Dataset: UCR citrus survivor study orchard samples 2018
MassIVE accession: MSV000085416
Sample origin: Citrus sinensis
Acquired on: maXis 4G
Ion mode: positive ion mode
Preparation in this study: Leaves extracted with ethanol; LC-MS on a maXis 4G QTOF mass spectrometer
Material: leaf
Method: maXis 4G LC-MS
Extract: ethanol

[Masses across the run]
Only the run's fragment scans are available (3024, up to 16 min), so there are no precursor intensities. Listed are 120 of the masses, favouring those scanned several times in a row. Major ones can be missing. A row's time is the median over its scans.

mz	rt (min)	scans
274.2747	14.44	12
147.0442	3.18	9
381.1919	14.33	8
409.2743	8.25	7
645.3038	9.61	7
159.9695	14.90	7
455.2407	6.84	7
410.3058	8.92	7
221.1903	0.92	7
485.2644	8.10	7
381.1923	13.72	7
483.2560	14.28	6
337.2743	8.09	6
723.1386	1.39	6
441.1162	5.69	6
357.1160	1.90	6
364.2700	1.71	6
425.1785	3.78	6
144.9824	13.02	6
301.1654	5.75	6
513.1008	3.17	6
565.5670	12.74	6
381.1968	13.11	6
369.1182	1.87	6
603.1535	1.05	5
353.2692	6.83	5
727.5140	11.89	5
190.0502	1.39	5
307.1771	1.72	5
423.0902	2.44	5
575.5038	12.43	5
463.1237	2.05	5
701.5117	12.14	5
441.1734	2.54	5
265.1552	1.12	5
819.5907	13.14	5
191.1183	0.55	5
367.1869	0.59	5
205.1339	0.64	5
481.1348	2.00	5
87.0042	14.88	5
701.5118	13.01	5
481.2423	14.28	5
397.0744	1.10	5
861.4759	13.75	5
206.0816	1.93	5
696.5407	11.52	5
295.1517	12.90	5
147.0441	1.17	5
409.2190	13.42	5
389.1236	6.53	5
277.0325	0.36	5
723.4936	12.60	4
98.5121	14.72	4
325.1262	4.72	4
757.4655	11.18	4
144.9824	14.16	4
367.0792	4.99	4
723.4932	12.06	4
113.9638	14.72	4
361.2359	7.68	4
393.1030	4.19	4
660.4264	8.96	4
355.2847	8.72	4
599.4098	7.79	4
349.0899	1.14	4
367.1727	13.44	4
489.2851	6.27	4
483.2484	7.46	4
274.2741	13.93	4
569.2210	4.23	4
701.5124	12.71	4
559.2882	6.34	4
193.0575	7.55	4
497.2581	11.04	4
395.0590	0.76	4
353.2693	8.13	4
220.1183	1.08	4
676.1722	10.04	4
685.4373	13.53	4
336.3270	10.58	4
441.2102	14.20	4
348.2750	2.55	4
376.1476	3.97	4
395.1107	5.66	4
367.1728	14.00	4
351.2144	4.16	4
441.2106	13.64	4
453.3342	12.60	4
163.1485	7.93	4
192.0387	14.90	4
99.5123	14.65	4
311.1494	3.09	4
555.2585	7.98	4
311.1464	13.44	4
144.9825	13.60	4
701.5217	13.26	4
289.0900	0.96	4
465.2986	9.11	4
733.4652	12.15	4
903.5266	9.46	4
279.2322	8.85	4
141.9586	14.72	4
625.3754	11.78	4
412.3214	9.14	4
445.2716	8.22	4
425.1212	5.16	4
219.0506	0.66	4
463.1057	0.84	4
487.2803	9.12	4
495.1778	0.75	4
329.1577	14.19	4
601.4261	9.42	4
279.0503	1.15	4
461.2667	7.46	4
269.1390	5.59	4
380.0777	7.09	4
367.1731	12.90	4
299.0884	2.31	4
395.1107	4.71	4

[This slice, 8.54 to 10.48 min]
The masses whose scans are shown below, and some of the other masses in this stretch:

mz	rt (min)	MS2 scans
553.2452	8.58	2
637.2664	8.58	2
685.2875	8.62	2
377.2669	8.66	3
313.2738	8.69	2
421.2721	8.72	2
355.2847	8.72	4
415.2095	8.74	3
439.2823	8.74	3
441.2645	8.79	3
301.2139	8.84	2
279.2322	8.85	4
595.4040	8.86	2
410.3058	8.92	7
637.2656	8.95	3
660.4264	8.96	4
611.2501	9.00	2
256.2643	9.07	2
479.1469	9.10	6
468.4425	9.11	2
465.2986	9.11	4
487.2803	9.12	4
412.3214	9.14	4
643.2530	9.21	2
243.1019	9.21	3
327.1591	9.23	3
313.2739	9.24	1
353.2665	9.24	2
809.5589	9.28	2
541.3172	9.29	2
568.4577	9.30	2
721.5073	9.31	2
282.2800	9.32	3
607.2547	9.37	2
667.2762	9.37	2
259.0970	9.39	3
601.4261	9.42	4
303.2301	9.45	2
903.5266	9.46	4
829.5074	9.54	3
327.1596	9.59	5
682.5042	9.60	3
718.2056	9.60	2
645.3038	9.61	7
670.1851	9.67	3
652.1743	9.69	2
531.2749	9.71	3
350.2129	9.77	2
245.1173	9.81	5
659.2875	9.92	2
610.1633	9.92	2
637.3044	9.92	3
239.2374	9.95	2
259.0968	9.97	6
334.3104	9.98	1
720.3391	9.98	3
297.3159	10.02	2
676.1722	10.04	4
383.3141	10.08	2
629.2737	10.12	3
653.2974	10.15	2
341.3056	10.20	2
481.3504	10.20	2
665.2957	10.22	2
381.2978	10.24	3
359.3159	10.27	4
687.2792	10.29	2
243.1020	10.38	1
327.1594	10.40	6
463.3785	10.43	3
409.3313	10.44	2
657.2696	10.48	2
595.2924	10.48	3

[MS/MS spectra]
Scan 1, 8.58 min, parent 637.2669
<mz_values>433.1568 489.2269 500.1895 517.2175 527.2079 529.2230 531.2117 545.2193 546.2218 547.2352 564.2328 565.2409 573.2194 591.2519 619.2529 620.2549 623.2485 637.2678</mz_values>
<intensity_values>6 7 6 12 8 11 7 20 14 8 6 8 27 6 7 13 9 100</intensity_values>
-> Ion formula probably C36H37N4O7+. A better scan would help confirm this. Estimated probability 0.78.

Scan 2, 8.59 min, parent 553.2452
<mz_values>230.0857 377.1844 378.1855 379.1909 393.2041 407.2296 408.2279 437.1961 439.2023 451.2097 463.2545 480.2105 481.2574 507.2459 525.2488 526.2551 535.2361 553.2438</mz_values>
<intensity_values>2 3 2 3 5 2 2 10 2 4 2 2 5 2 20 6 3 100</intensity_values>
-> Ion formula probably C32H33N4O5+. Estimated probability 0.61.

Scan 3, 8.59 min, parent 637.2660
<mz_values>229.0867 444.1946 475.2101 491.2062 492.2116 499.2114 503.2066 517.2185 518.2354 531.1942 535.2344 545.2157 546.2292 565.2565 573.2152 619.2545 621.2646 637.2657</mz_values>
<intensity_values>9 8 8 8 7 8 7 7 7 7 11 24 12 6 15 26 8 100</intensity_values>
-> Assigned ions: 619.2545 C36H35N4O6+, 546.2292 C35H32NO5+. Ion formula probably C36H37N4O7+. Estimated probability 0.68.

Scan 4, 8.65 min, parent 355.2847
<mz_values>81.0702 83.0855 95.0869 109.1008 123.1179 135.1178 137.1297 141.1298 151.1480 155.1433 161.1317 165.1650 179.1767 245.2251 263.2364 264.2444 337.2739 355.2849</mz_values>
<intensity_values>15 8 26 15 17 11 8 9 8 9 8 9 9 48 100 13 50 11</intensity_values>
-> Fragment formulas: 337.2739 C21H37O3+, 263.2364 C18H31O+, 155.1433 C10H19O+, 135.1178 C10H15+, 109.1008 C8H13+, 81.0702 C6H9+. Likely formula C21H38O4 ([M+H]+, ion C21H39O4+). Estimated probability 0.95. Class: Fatty Acyls.

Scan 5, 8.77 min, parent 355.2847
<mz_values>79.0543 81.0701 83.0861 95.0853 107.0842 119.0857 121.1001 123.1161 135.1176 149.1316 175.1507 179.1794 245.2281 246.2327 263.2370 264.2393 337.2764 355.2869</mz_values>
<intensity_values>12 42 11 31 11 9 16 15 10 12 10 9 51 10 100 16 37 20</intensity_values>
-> Assigned product ions: 263.2370 C18H31O+, 95.0853 C7H11+, 81.0701 C6H9+. Lipid MG 18:2 (C21H38O4, [M+H]+), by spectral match. (monoacylglycerol)

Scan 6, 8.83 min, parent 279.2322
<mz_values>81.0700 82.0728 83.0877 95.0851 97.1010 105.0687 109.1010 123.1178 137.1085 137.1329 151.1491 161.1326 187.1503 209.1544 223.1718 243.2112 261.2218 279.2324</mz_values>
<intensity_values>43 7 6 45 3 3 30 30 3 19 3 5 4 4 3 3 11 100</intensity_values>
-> Ion formula C18H31O2+; adduct and structure open. Estimated probability 1.00. Class: Fatty Acyls.

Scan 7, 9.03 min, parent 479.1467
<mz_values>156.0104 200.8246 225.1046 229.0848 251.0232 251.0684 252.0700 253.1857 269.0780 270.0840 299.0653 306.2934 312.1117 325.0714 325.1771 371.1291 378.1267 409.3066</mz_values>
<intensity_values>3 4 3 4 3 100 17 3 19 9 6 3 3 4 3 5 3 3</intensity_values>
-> Ion formula C28H24NaO6+; adduct and structure open. Estimated probability 0.99.

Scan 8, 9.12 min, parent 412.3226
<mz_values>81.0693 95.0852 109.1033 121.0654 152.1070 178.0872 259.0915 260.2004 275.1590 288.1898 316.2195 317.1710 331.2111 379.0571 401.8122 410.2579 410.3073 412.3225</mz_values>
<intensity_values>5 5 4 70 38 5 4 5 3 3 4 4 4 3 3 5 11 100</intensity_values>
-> Ion formula C27H42NO2+; adduct and structure open. Estimated probability 0.95.

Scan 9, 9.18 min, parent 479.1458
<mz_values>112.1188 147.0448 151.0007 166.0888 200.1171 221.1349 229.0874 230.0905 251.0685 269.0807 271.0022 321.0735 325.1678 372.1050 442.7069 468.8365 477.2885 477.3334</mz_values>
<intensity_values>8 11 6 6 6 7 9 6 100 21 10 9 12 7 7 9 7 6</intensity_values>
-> Ion formula C28H24NaO6+; adduct and structure open. A better scan would help confirm this. Estimated probability 0.93.

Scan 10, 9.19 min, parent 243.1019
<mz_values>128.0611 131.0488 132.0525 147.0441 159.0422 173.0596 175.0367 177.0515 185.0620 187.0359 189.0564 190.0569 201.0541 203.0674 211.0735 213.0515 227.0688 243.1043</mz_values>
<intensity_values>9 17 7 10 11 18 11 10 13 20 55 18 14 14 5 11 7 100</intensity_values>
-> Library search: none. No confident formula. Mass differences fit C3H6 to 201.0541. Small ions: 131.0488 C9H7O+.

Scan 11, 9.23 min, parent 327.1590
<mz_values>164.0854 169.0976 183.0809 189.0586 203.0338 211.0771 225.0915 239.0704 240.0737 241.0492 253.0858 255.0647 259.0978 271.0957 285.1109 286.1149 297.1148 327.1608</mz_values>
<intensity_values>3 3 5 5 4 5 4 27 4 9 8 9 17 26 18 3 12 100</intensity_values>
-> Peaks explained: 271.0957 C16H15O4+, 255.0647 C15H11O4+, 239.0704 C15H11O3+. Likely formula C20H22O4 ([M+H]+, ion C20H23O4+). Estimated probability 0.81.
Chance of each structure for C20H22O4 [M+H]+:
- 33% Dentatin, C=CC(C)(C)c1c2c(c(OC)c3ccc(=O)oc13)C=CC(C)(C)O2
- 11% Dehydrodieugenol, C=CCc1cc(OC)c(O)c(-c2cc(CC=C)cc(OC)c2O)c1
- 6% CC=CCc1c(C=Cc2ccc(O)c(OC)c2)cc(O)cc1OC
- 5% C=CCc1cc(O)c(-c2cc(OC)c(CC=C)cc2O)cc1OC
- 4% C=CCc1cc(O)c(-c2c(O)cc(CC=C)cc2OC)c(OC)c1
- 41% not listed

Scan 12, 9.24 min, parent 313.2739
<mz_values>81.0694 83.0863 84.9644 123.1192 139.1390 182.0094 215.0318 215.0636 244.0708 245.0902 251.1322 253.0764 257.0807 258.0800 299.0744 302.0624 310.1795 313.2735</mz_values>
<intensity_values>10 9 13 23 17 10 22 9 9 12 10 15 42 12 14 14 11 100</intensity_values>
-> Ion formula probably C19H37O3+.

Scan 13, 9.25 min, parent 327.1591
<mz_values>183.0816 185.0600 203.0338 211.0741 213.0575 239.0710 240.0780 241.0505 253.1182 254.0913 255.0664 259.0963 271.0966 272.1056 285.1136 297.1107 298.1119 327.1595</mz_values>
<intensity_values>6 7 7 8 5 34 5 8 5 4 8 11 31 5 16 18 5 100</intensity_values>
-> Likely formula C20H22O4 ([M+H]+, ion C20H23O4+). Estimated probability 0.97.
Chance of each structure for C20H22O4 [M+H]+:
- 29% Dentatin, C=CC(C)(C)c1c2c(c(OC)c3ccc(=O)oc13)C=CC(C)(C)O2
- 17% C=CC(C)(C)c1c(OC)c2c(c3ccc(=O)oc13)OC(C)(C)C=C2
- 54% not listed

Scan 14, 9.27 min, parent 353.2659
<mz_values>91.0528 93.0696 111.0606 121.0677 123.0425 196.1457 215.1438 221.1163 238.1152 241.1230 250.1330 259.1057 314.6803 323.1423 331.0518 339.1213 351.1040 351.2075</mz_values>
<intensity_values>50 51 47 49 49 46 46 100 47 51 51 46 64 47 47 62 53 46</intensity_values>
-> Ion formula C19H38NaO4+; adduct and structure open. Another ion of the same compound would help confirm this. Much of the strong signal is not assigned to this ion.

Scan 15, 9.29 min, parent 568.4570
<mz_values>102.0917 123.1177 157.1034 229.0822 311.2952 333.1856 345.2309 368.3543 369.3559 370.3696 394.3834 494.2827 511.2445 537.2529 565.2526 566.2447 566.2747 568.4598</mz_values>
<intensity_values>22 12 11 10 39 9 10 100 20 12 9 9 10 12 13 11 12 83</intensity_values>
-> Ion formula probably C33H62NO6+.

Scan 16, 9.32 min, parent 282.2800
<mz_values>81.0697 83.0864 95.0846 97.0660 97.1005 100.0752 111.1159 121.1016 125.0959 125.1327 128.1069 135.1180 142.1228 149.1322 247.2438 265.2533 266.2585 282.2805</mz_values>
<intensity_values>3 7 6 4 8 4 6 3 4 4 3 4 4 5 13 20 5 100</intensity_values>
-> Tentatively the lipid FA 18:1 amide (C18H35NO, [M+H]+). Estimated probability 0.51.

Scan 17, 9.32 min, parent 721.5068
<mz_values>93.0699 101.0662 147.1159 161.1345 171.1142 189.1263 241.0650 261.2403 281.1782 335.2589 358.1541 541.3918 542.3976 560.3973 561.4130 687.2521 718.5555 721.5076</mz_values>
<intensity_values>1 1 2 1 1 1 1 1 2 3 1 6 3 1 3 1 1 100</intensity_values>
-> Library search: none. No confident formula. Small ions: 93.0699 C7H9+.

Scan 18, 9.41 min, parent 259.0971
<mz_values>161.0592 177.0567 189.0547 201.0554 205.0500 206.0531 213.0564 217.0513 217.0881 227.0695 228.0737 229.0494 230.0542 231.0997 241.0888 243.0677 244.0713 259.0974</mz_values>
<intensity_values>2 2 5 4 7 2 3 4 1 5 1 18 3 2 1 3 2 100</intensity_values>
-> Ion formula C15H15O4+; adduct and structure open. Possibly formed in the source. Estimated probability 0.92.

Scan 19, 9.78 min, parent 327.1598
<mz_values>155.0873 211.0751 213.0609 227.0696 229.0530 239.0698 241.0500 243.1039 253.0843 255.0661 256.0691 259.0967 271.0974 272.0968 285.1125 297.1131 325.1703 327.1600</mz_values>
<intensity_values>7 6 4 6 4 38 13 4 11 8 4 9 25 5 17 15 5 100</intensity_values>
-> Likely formula C20H22O4 ([M+H]+, ion C20H23O4+). Estimated probability 0.95.
Chance of each structure for C20H22O4 [M+H]+:
- 29% Dentatin, C=CC(C)(C)c1c2c(c(OC)c3ccc(=O)oc13)C=CC(C)(C)O2
- 17% C=CC(C)(C)c1c(OC)c2c(c3ccc(=O)oc13)OC(C)(C)C=C2
- 54% not listed

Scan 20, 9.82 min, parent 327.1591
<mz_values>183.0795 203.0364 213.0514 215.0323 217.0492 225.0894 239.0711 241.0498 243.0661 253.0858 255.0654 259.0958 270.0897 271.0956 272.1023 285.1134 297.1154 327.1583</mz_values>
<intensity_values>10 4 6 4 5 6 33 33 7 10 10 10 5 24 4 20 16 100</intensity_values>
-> Likely formula C20H22O4 ([M+H]+, ion C20H23O4+). Estimated probability 0.96.
Chance of each structure for C20H22O4 [M+H]+:
- 29% Dentatin, C=CC(C)(C)c1c2c(c(OC)c3ccc(=O)oc13)C=CC(C)(C)O2
- 17% C=CC(C)(C)c1c(OC)c2c(c3ccc(=O)oc13)OC(C)(C)C=C2
- 54% not listed

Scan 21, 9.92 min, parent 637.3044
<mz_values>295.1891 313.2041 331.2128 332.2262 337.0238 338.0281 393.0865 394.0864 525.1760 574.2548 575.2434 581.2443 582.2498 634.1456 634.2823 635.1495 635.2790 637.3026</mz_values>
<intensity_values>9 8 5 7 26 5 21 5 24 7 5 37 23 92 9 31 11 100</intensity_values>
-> Ion formula probably C37H41N4O6+. A better scan would help confirm this.

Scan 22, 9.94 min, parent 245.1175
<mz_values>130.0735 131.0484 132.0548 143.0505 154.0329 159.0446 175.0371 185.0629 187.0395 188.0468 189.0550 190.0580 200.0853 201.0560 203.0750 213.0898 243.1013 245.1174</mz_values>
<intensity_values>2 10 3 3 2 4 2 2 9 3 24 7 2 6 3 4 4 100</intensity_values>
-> Ion formula C15H17O3+; adduct and structure open. Estimated probability 1.00. Class: Coumarins and derivatives.
Chance of each structure for C15H16O3 [M+H]+:
- 26% Osthole, COc1ccc2ccc(=O)oc2c1CC=C(C)C
- 6% Terrecoumarin C, CC(C)=CCc1c(O)ccc2c(=O)oc(C)cc12
- 6% 7-methoxy-8-(3-methylbut-3-enyl)chromen-2-one, C=C(C)CCc1c(OC)ccc2ccc(=O)oc12
- 62% not listed

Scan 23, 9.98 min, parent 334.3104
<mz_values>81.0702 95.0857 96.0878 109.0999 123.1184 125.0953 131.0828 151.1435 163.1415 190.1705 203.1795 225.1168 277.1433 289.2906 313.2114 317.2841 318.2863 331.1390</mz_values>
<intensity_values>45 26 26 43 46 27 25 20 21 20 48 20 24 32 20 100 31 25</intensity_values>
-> Ion formula C22H40NO+; adduct and structure open. Much of the strong signal is not assigned to this ion.

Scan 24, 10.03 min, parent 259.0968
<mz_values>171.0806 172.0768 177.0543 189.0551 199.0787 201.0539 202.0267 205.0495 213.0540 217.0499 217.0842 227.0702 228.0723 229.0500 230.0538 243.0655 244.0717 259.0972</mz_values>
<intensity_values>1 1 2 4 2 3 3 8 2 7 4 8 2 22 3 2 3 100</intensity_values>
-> Likely formula C15H14O4 ([M+H]+, ion C15H15O4+). Estimated probability 0.90. Class: Coumarins and derivatives.
Chance of each structure for C15H14O4 [M+H]+:
- 24% Xanthoxyletin, COc1c2c(cc3oc(=O)ccc13)OC(C)(C)C=C2
- 7% 5-Methoxyseselin, COc1cc2c(c3oc(=O)ccc13)C=CC(C)(C)O2
- 69% not listed

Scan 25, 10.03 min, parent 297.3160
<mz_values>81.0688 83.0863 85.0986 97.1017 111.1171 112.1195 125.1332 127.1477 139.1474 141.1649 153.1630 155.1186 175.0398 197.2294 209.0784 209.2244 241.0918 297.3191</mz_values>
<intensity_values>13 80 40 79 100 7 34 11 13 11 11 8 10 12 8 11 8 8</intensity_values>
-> Fragments: 125.1332 C9H17+, 111.1171 C8H15+, 97.1017 C7H13+, 83.0863 C6H11+. Ion formula C20H41O+; adduct and structure open. Estimated probability 0.98.

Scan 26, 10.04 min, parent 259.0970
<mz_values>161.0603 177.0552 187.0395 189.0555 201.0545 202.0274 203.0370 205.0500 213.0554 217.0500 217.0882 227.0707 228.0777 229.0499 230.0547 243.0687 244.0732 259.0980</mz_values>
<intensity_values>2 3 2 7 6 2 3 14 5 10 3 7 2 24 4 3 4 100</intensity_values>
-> Fragment formulas: 229.0499 C13H9O4+, 217.0500 C12H9O4+, 205.0500 C11H9O4+. Likely formula C15H14O4 ([M+H]+, ion C15H15O4+). Estimated probability 0.89. Class: Coumarins and derivatives.
Chance of each structure for C15H14O4 [M+H]+:
- 24% Xanthoxyletin, COc1c2c(cc3oc(=O)ccc13)OC(C)(C)C=C2
- 7% 5-Methoxyseselin, COc1cc2c(c3oc(=O)ccc13)C=CC(C)(C)O2
- 69% not listed

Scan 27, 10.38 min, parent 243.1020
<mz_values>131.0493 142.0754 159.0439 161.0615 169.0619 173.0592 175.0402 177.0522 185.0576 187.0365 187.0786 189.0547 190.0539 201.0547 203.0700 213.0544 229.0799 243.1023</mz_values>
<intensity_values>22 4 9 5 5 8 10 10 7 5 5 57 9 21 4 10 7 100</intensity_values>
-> Ion formula C15H15O3+; adduct and structure open. Estimated probability 1.00. Class: Coumarins and derivatives.

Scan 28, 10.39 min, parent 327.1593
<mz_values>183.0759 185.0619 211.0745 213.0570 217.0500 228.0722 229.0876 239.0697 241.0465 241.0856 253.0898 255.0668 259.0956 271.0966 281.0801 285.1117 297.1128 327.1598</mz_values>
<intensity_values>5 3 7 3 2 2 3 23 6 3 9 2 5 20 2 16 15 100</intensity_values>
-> Likely formula C20H22O4 ([M+H]+, ion C20H23O4+). Estimated probability 0.95.
Chance of each structure for C20H22O4 [M+H]+:
- 29% Dentatin, C=CC(C)(C)c1c2c(c(OC)c3ccc(=O)oc13)C=CC(C)(C)O2
- 17% C=CC(C)(C)c1c(OC)c2c(c3ccc(=O)oc13)OC(C)(C)C=C2
- 54% not listed

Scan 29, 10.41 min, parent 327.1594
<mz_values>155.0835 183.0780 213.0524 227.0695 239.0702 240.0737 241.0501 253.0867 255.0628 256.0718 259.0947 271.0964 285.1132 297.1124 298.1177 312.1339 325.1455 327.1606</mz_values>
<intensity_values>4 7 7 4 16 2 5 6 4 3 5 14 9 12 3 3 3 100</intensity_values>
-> Likely formula C20H22O4 ([M+H]+, ion C20H23O4+). Estimated probability 0.95.
Chance of each structure for C20H22O4 [M+H]+:
- 29% Dentatin, C=CC(C)(C)c1c2c(c(OC)c3ccc(=O)oc13)C=CC(C)(C)O2
- 17% C=CC(C)(C)c1c(OC)c2c(c3ccc(=O)oc13)OC(C)(C)C=C2
- 54% not listed

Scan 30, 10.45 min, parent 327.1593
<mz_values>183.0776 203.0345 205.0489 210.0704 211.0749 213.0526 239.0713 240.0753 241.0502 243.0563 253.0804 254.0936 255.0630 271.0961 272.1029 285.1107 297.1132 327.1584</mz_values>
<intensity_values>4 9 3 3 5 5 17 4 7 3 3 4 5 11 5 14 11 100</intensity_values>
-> Likely formula C20H22O4 ([M+H]+, ion C20H23O4+). Estimated probability 0.92.
Chance of each structure for C20H22O4 [M+H]+:
- 29% Dentatin, C=CC(C)(C)c1c2c(c(OC)c3ccc(=O)oc13)C=CC(C)(C)O2
- 17% C=CC(C)(C)c1c(OC)c2c(c3ccc(=O)oc13)OC(C)(C)C=C2
- 54% not listed

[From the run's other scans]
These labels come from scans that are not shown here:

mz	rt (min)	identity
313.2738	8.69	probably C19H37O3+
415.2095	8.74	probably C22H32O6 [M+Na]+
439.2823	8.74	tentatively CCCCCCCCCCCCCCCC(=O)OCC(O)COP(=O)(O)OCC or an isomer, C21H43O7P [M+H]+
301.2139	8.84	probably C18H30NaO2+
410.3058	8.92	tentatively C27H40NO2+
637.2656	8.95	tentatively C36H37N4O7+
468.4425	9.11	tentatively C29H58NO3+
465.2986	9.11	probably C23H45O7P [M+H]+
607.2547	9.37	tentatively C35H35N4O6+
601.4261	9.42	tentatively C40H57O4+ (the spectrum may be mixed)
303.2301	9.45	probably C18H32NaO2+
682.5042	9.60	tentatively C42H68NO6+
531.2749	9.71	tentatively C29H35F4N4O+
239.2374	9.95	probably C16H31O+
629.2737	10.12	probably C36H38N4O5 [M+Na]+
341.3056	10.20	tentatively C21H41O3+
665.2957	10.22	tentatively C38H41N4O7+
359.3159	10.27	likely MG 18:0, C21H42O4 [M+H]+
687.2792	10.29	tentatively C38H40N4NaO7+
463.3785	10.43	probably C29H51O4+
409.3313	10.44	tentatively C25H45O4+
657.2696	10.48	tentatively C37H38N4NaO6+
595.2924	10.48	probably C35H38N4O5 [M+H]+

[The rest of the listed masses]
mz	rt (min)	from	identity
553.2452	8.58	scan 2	tentatively C32H33N4O5+
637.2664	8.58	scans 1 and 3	tentatively C36H37N4O7+
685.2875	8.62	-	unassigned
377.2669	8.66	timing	probably [M+Na]+ of the molecule that gives 355.2847 (putatively MG 18:2)
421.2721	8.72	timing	probably [M+H-H2O]+ of the molecule that gives 439.2823 (tentatively CCCCCCCCCCCCCCCC(=O)OCC(O)COP(=O)(O)OCC or an isomer)
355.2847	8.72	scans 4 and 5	putatively MG 18:2, C21H38O4 [M+H]+
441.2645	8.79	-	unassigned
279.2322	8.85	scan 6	C18H31O2+
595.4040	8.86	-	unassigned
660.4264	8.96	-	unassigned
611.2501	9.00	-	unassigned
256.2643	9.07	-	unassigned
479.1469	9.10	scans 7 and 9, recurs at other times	C28H24NaO6+ (perhaps background, or a peak's tail)
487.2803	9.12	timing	probably [M+Na]+ of the molecule that gives 465.2986 (C23H45O7P)
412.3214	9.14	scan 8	C27H42NO2+
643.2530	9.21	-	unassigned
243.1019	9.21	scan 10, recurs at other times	unassigned (perhaps background, or a peak's tail)
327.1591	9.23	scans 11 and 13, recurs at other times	probably C20H22O4 [M+H]+ (perhaps background, or a peak's tail)
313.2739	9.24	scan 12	tentatively C19H37O3+
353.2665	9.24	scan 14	probably C19H38NaO4+ (the spectrum may be mixed)
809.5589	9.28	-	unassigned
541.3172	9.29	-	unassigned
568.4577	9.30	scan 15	tentatively C33H62NO6+
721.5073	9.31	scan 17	unassigned
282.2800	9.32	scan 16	tentatively FA 18:1 amide, C18H35NO [M+H]+, usually a lab contaminant
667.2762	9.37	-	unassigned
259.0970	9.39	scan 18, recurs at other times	probably C15H15O4+ (perhaps background, or a peak's tail)
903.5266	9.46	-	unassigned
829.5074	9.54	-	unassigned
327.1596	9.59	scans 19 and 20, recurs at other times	probably C20H22O4 [M+H]+ (perhaps background, or a peak's tail)
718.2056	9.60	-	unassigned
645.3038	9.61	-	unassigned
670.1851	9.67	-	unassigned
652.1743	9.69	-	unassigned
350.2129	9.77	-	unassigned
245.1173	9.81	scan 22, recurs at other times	C15H17O3+ (perhaps background, or a peak's tail)
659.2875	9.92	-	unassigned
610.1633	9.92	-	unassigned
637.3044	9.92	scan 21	tentatively C37H41N4O6+
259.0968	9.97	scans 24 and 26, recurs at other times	probably C15H14O4 [M+H]+ (perhaps background, or a peak's tail)
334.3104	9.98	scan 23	probably C22H40NO+ (the spectrum may be mixed)
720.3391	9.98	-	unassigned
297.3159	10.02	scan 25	C20H41O+
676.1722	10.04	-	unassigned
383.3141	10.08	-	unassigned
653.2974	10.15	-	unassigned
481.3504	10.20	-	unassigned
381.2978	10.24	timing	probably [M+Na]+ of the molecule that gives 359.3159 (likely MG 18:0)
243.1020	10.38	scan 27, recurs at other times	C15H15O3+ (perhaps background, or a peak's tail)
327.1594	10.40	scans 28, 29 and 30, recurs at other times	probably C20H22O4 [M+H]+ (perhaps background, or a peak's tail)

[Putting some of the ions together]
- At 8.72 min, 2 masses probably come from one molecule, putatively MG 18:2 (C21H38O4): 355.2847 [M+H]+ and 377.2669 [M+Na]+.
- At 8.74 min, 2 masses probably come from one molecule, tentatively CCCCCCCCCCCCCCCC(=O)OCC(O)COP(=O)(O)OCC or an isomer (C21H43O7P): 439.2823 [M+H]+ and 421.2721 [M+H-H2O]+.
- At 9.11 min, 2 masses probably come from one molecule, C23H45O7P: 465.2986 [M+H]+ and 487.2803 [M+Na]+.
- At 10.27 min, 2 masses probably come from one molecule, likely MG 18:0 (C21H42O4): 359.3159 [M+H]+ and 381.2978 [M+Na]+.